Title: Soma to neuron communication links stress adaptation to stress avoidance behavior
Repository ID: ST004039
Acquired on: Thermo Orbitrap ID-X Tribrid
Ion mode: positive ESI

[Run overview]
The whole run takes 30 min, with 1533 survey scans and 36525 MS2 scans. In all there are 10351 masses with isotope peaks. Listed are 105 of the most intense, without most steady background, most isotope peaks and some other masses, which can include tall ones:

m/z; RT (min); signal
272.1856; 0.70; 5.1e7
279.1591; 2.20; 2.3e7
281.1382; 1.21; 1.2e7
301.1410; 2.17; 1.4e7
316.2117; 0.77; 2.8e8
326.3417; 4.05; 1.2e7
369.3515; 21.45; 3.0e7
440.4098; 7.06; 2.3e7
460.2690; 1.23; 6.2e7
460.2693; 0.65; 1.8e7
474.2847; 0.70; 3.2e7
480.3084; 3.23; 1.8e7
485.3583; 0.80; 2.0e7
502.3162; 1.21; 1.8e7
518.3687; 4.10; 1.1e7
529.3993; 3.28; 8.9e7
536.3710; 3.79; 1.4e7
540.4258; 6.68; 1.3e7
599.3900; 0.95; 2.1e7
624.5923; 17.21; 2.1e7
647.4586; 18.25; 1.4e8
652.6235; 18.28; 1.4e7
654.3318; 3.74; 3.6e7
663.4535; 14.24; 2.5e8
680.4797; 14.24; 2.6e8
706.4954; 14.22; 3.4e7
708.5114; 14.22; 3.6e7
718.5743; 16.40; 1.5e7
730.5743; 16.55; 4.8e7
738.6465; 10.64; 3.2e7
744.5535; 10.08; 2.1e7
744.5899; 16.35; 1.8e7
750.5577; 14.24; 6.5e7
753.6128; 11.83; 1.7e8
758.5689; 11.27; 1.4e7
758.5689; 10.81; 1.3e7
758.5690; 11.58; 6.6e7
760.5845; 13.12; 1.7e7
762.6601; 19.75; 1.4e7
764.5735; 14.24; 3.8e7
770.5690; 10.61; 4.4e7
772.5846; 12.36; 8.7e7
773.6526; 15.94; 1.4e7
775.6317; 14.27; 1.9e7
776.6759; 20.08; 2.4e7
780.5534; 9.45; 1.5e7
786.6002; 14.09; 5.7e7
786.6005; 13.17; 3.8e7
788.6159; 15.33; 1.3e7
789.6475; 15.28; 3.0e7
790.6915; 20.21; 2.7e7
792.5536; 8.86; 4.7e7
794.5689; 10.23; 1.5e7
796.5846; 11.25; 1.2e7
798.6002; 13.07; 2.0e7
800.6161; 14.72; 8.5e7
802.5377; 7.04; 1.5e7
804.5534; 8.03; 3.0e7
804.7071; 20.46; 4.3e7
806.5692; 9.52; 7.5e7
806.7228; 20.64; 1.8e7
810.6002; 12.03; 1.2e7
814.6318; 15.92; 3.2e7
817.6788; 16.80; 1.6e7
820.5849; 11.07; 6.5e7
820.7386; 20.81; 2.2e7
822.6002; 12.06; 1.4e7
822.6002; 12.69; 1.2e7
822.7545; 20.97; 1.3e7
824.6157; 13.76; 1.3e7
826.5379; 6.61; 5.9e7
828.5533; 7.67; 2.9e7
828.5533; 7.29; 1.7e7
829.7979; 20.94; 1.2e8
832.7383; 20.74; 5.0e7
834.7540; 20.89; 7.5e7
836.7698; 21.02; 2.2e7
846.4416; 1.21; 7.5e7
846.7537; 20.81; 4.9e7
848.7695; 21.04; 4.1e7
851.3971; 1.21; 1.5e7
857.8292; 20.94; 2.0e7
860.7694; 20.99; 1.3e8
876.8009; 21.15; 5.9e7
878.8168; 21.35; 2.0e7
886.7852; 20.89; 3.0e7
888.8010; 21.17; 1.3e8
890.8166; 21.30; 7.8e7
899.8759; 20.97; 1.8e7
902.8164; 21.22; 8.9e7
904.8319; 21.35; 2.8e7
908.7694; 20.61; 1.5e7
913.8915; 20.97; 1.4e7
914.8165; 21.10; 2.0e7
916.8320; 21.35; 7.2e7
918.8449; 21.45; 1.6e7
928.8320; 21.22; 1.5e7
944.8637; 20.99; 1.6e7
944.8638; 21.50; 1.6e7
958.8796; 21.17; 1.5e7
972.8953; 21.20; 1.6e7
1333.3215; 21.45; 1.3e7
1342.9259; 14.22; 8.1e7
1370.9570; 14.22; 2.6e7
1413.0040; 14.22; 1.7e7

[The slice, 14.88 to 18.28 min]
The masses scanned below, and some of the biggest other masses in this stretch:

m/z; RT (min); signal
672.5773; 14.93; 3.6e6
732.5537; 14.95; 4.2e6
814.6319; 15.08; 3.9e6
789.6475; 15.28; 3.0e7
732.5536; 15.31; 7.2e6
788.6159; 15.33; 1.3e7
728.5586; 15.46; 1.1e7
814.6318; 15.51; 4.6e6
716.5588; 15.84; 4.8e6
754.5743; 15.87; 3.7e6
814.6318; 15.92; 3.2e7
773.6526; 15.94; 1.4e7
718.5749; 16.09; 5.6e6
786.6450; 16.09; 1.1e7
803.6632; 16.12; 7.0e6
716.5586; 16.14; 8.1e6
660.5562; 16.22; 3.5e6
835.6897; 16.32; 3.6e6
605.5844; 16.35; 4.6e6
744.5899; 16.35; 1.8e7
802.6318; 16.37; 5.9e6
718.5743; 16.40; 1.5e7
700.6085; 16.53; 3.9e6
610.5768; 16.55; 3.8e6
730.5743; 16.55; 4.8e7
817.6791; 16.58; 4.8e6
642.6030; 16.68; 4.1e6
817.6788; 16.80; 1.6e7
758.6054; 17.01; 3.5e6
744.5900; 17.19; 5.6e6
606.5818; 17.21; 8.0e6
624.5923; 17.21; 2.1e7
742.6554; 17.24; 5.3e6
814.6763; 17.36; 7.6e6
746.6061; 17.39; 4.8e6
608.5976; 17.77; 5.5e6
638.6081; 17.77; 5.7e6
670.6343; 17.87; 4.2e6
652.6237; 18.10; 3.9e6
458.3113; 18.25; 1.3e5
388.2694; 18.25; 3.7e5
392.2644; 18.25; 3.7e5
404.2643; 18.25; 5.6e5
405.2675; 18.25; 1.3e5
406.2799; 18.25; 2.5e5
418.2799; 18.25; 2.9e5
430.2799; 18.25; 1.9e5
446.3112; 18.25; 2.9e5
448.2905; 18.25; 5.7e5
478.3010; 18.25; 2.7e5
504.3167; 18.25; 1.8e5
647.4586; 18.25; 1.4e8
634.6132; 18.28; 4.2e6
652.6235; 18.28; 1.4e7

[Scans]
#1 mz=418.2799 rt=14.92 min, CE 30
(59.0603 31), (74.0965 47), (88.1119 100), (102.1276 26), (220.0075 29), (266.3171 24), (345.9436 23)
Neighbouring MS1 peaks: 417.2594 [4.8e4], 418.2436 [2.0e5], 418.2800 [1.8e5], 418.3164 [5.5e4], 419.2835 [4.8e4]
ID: By mass alone: 102.1276 C6H16N+, 88.1119 C5H14N+, 74.0965 C4H12N+, 59.0603 C2H7N2+. The spectrum may be mixed.

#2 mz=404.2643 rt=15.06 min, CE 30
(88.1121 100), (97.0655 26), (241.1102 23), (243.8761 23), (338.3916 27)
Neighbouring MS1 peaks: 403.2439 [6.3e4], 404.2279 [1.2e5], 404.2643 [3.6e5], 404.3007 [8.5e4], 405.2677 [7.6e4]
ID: Best ion formula, uncertain: C20H38NO7+. This scan alone may not settle the call. Estimated probability 0.88.
Annotated peaks: 88.1121: C5H14N+ | 97.0655: C6H9O+

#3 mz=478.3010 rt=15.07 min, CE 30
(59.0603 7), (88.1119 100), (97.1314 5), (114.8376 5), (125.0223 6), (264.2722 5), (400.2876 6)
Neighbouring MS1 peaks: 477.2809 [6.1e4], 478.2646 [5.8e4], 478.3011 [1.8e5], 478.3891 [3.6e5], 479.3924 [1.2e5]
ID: By mass alone: 88.1119 C5H14N+, 59.0603 C2H7N2+. The spectrum may be mixed.

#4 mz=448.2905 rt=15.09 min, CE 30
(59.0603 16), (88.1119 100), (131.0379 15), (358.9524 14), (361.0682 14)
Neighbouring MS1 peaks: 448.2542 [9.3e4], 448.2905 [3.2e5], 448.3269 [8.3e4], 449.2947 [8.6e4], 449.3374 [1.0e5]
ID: By mass alone: 88.1119 C5H14N+, 59.0603 C2H7N2+.

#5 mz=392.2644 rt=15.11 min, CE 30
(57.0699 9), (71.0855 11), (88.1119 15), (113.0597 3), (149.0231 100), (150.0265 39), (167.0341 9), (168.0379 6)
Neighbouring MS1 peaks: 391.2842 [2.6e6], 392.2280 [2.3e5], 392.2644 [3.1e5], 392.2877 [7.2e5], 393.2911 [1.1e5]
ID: Best ion formula, uncertain: C19H38NO7+. Another ion of the same compound would help confirm this. Estimated probability 0.77. The spectrum may be mixed.
Annotated peaks: 57.0699: C4H9+ | 71.0855: C5H11+ | 88.1119: C5H14N+ | 149.0231: C8H5O3+ | 167.0341: C8H7O4+

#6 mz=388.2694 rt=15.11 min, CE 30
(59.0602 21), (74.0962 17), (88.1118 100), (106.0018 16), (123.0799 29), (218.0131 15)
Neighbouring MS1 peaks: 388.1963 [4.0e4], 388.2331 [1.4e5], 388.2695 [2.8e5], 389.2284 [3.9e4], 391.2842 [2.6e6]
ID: Ranked ion formulas (unconfirmed): C20H38NO6+ 0.62. If C20H38NO6+: assigned product ions: 123.0799 C8H11O+, 88.1118 C5H14N+, 74.0962 C4H12N+.

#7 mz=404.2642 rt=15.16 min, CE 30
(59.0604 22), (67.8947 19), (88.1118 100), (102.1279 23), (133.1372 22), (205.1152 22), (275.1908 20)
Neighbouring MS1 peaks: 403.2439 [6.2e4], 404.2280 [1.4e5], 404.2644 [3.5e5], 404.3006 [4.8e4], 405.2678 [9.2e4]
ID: By mass alone: 102.1279 C6H16N+, 88.1118 C5H14N+, 59.0604 C2H7N2+.

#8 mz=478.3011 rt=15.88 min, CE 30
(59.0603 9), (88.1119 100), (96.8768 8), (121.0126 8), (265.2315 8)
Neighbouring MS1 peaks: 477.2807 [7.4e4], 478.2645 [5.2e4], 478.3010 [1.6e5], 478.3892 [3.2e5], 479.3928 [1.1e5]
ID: By mass alone: 88.1119 C5H14N+, 59.0603 C2H7N2+. The spectrum may be mixed.

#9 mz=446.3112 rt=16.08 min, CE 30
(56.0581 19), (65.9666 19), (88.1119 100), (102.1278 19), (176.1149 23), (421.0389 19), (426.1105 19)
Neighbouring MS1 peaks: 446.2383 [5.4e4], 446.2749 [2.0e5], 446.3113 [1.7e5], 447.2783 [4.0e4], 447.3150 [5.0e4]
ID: By mass alone: 102.1278 C6H16N+, 88.1119 C5H14N+. Ranked ion formulas (unconfirmed): C23H44NO7+ 0.21. The spectrum may be mixed.

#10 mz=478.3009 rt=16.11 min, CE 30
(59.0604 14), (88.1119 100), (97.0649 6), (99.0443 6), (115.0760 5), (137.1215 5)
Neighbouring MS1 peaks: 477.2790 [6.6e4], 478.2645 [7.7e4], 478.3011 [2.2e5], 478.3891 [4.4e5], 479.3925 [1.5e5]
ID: By mass alone: 99.0443 C5H7O2+, 97.0649 C6H9O+, 88.1119 C5H14N+, 59.0604 C2H7N2+. The spectrum may be mixed.

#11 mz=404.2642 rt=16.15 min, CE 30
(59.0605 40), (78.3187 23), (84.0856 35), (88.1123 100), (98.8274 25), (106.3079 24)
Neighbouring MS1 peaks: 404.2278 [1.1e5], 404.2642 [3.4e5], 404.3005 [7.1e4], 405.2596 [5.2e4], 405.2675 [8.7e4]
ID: Best ion formula, uncertain: C20H38NO7+. Another ion of the same compound would help confirm this. Some main peaks are unassigned, so the spectrum may be mixed.

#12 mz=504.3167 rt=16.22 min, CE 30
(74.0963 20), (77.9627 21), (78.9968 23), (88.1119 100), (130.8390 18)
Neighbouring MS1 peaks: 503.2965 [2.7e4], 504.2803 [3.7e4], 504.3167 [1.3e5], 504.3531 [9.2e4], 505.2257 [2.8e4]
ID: By mass alone: 88.1119 C5H14N+, 74.0963 C4H12N+. Ranked ion formulas (unconfirmed): C25H46NO9+ 0.30. The spectrum may be mixed.

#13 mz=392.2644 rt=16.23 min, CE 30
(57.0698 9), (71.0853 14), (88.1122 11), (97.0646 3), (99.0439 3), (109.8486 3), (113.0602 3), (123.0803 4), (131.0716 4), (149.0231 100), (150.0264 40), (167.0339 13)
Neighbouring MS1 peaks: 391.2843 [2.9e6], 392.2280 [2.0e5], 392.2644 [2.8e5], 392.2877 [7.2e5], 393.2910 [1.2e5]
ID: Best ion formula, uncertain: C19H38NO7+. Another ion of the same compound would help confirm this. Estimated probability 0.57. The spectrum may be mixed.
Annotated peaks: 57.0698: C4H9+ | 71.0853: C5H11+ | 88.1122: C5H14N+ | 149.0231: C8H5O3+ | 167.0339: C8H7O4+

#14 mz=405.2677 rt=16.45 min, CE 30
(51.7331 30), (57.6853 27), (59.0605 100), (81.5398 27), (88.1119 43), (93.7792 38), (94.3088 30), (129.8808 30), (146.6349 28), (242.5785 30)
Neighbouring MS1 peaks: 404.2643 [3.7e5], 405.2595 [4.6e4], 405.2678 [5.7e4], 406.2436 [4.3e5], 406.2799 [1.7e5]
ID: Best ion formula, uncertain: C20H38NO7+. The selected precursor is its M+1 isotope peak. The spectrum may be mixed.

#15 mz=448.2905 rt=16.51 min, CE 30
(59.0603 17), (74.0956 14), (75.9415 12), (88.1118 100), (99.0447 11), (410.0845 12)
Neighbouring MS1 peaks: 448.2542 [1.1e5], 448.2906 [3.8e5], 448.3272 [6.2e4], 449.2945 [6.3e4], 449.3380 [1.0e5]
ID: By mass alone: 88.1118 C5H14N+, 59.0603 C2H7N2+.

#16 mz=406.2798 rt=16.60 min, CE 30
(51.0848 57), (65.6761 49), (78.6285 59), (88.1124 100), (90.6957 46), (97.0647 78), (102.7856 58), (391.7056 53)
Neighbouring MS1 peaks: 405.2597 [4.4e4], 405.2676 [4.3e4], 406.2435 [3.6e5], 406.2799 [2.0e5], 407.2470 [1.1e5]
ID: Best ion formula, uncertain: C20H40NO7+. Some main peaks are unassigned, so the spectrum may be mixed. The spectrum may be mixed.

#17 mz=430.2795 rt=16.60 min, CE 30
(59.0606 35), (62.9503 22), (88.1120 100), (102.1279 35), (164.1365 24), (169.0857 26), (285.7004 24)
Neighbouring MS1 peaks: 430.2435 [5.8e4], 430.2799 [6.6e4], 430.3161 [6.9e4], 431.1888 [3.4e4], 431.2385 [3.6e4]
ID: By mass alone: 169.0857 C9H13O3+, 102.1279 C6H16N+, 88.1120 C5H14N+, 59.0606 C2H7N2+. The spectrum may be mixed.

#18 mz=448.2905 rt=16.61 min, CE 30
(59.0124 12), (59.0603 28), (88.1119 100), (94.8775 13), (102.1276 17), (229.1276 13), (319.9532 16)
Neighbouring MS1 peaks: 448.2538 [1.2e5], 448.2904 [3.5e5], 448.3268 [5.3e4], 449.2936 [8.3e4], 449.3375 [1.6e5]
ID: By mass alone: 102.1276 C6H16N+, 88.1119 C5H14N+, 59.0603 C2H7N2+, 59.0124 C2H3O2+.

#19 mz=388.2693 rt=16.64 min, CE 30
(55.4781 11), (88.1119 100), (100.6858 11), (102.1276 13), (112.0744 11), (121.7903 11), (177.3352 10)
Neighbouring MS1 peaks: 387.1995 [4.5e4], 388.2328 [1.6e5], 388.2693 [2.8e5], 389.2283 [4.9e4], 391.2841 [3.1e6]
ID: Best ion formula, uncertain: C20H38NO6+. Another ion of the same compound would help confirm this. Estimated probability 0.77.
Annotated peaks: 88.1119: C5H14N+ | 102.1276: C6H16N+

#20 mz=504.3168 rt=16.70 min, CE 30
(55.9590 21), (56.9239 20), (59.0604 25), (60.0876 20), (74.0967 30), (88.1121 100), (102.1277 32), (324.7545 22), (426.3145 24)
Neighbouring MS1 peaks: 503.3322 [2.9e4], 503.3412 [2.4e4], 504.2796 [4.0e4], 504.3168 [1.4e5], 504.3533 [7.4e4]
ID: By mass alone: 102.1277 C6H16N+, 88.1121 C5H14N+, 74.0967 C4H12N+, 59.0604 C2H7N2+. The spectrum may be mixed.

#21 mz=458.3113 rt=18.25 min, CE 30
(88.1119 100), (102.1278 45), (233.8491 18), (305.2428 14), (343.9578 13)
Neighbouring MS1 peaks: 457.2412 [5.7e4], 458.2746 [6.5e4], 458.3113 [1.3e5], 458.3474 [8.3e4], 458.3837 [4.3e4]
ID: By mass alone: 102.1278 C6H16N+, 88.1119 C5H14N+. Ranked ion formulas (unconfirmed): C24H44NO7+ 0.33. The spectrum may be mixed.

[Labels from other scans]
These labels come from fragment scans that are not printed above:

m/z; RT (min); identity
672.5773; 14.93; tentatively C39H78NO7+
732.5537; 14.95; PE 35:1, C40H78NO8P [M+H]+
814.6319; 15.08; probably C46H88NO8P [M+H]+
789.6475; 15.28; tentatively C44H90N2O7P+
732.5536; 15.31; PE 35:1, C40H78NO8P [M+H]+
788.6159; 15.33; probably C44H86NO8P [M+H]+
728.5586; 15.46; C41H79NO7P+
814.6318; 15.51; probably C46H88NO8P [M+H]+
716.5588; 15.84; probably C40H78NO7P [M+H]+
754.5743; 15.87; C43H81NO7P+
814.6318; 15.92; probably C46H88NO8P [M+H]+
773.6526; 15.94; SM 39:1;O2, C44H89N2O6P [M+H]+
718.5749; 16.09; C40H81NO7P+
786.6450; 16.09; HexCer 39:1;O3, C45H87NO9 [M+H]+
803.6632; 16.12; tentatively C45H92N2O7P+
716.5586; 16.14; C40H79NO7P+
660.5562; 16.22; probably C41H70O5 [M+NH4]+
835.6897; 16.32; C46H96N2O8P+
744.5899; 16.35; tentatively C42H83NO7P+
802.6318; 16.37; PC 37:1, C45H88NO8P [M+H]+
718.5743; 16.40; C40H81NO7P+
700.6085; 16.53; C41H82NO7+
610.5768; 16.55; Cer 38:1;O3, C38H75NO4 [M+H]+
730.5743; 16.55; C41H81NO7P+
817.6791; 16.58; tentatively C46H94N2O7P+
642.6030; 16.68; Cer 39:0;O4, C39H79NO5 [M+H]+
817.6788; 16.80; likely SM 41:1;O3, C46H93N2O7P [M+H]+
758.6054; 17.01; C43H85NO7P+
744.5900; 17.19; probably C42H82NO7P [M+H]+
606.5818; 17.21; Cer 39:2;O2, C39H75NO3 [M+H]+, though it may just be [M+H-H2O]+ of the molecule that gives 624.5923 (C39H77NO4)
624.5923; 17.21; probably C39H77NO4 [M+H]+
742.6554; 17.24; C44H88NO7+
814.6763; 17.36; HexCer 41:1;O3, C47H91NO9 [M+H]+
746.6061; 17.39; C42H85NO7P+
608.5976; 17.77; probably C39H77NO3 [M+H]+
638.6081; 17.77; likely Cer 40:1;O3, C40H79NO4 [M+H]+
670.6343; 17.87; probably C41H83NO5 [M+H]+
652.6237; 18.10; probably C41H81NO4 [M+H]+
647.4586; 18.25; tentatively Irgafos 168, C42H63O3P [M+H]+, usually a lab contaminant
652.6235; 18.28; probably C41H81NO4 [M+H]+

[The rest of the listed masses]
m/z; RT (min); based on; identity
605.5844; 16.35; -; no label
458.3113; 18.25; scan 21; no label
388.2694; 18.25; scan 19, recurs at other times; tentatively C20H38NO6+ (perhaps background, or a peak's tail)
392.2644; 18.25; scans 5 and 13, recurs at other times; tentatively C19H38NO7+ (the spectrum may be mixed) (perhaps background, or a peak's tail)
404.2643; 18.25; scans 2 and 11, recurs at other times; tentatively C20H38NO7+ (perhaps background, or a peak's tail)
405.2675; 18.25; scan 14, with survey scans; probably an isotope peak of 404.2643
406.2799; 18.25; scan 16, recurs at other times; tentatively C20H40NO7+ (the spectrum may be mixed) (perhaps background, or a peak's tail)
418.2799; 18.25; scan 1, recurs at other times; no label (perhaps background, or a peak's tail)
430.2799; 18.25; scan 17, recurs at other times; no label (perhaps background, or a peak's tail)
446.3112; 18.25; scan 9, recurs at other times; no label (perhaps background, or a peak's tail)
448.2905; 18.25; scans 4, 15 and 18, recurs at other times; no label (perhaps background, or a peak's tail)
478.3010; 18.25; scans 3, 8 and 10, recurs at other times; no label (perhaps background, or a peak's tail)
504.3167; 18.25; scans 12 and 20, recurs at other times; no label (perhaps background, or a peak's tail)
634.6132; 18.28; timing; probably [M+H-H2O]+ of the molecule that gives 652.6235 (C41H81NO4)

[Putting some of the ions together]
- At 18.28 min, 2 masses probably come from one molecule, C41H81NO4: 652.6235 [M+H]+ and 634.6132 [M+H-H2O]+.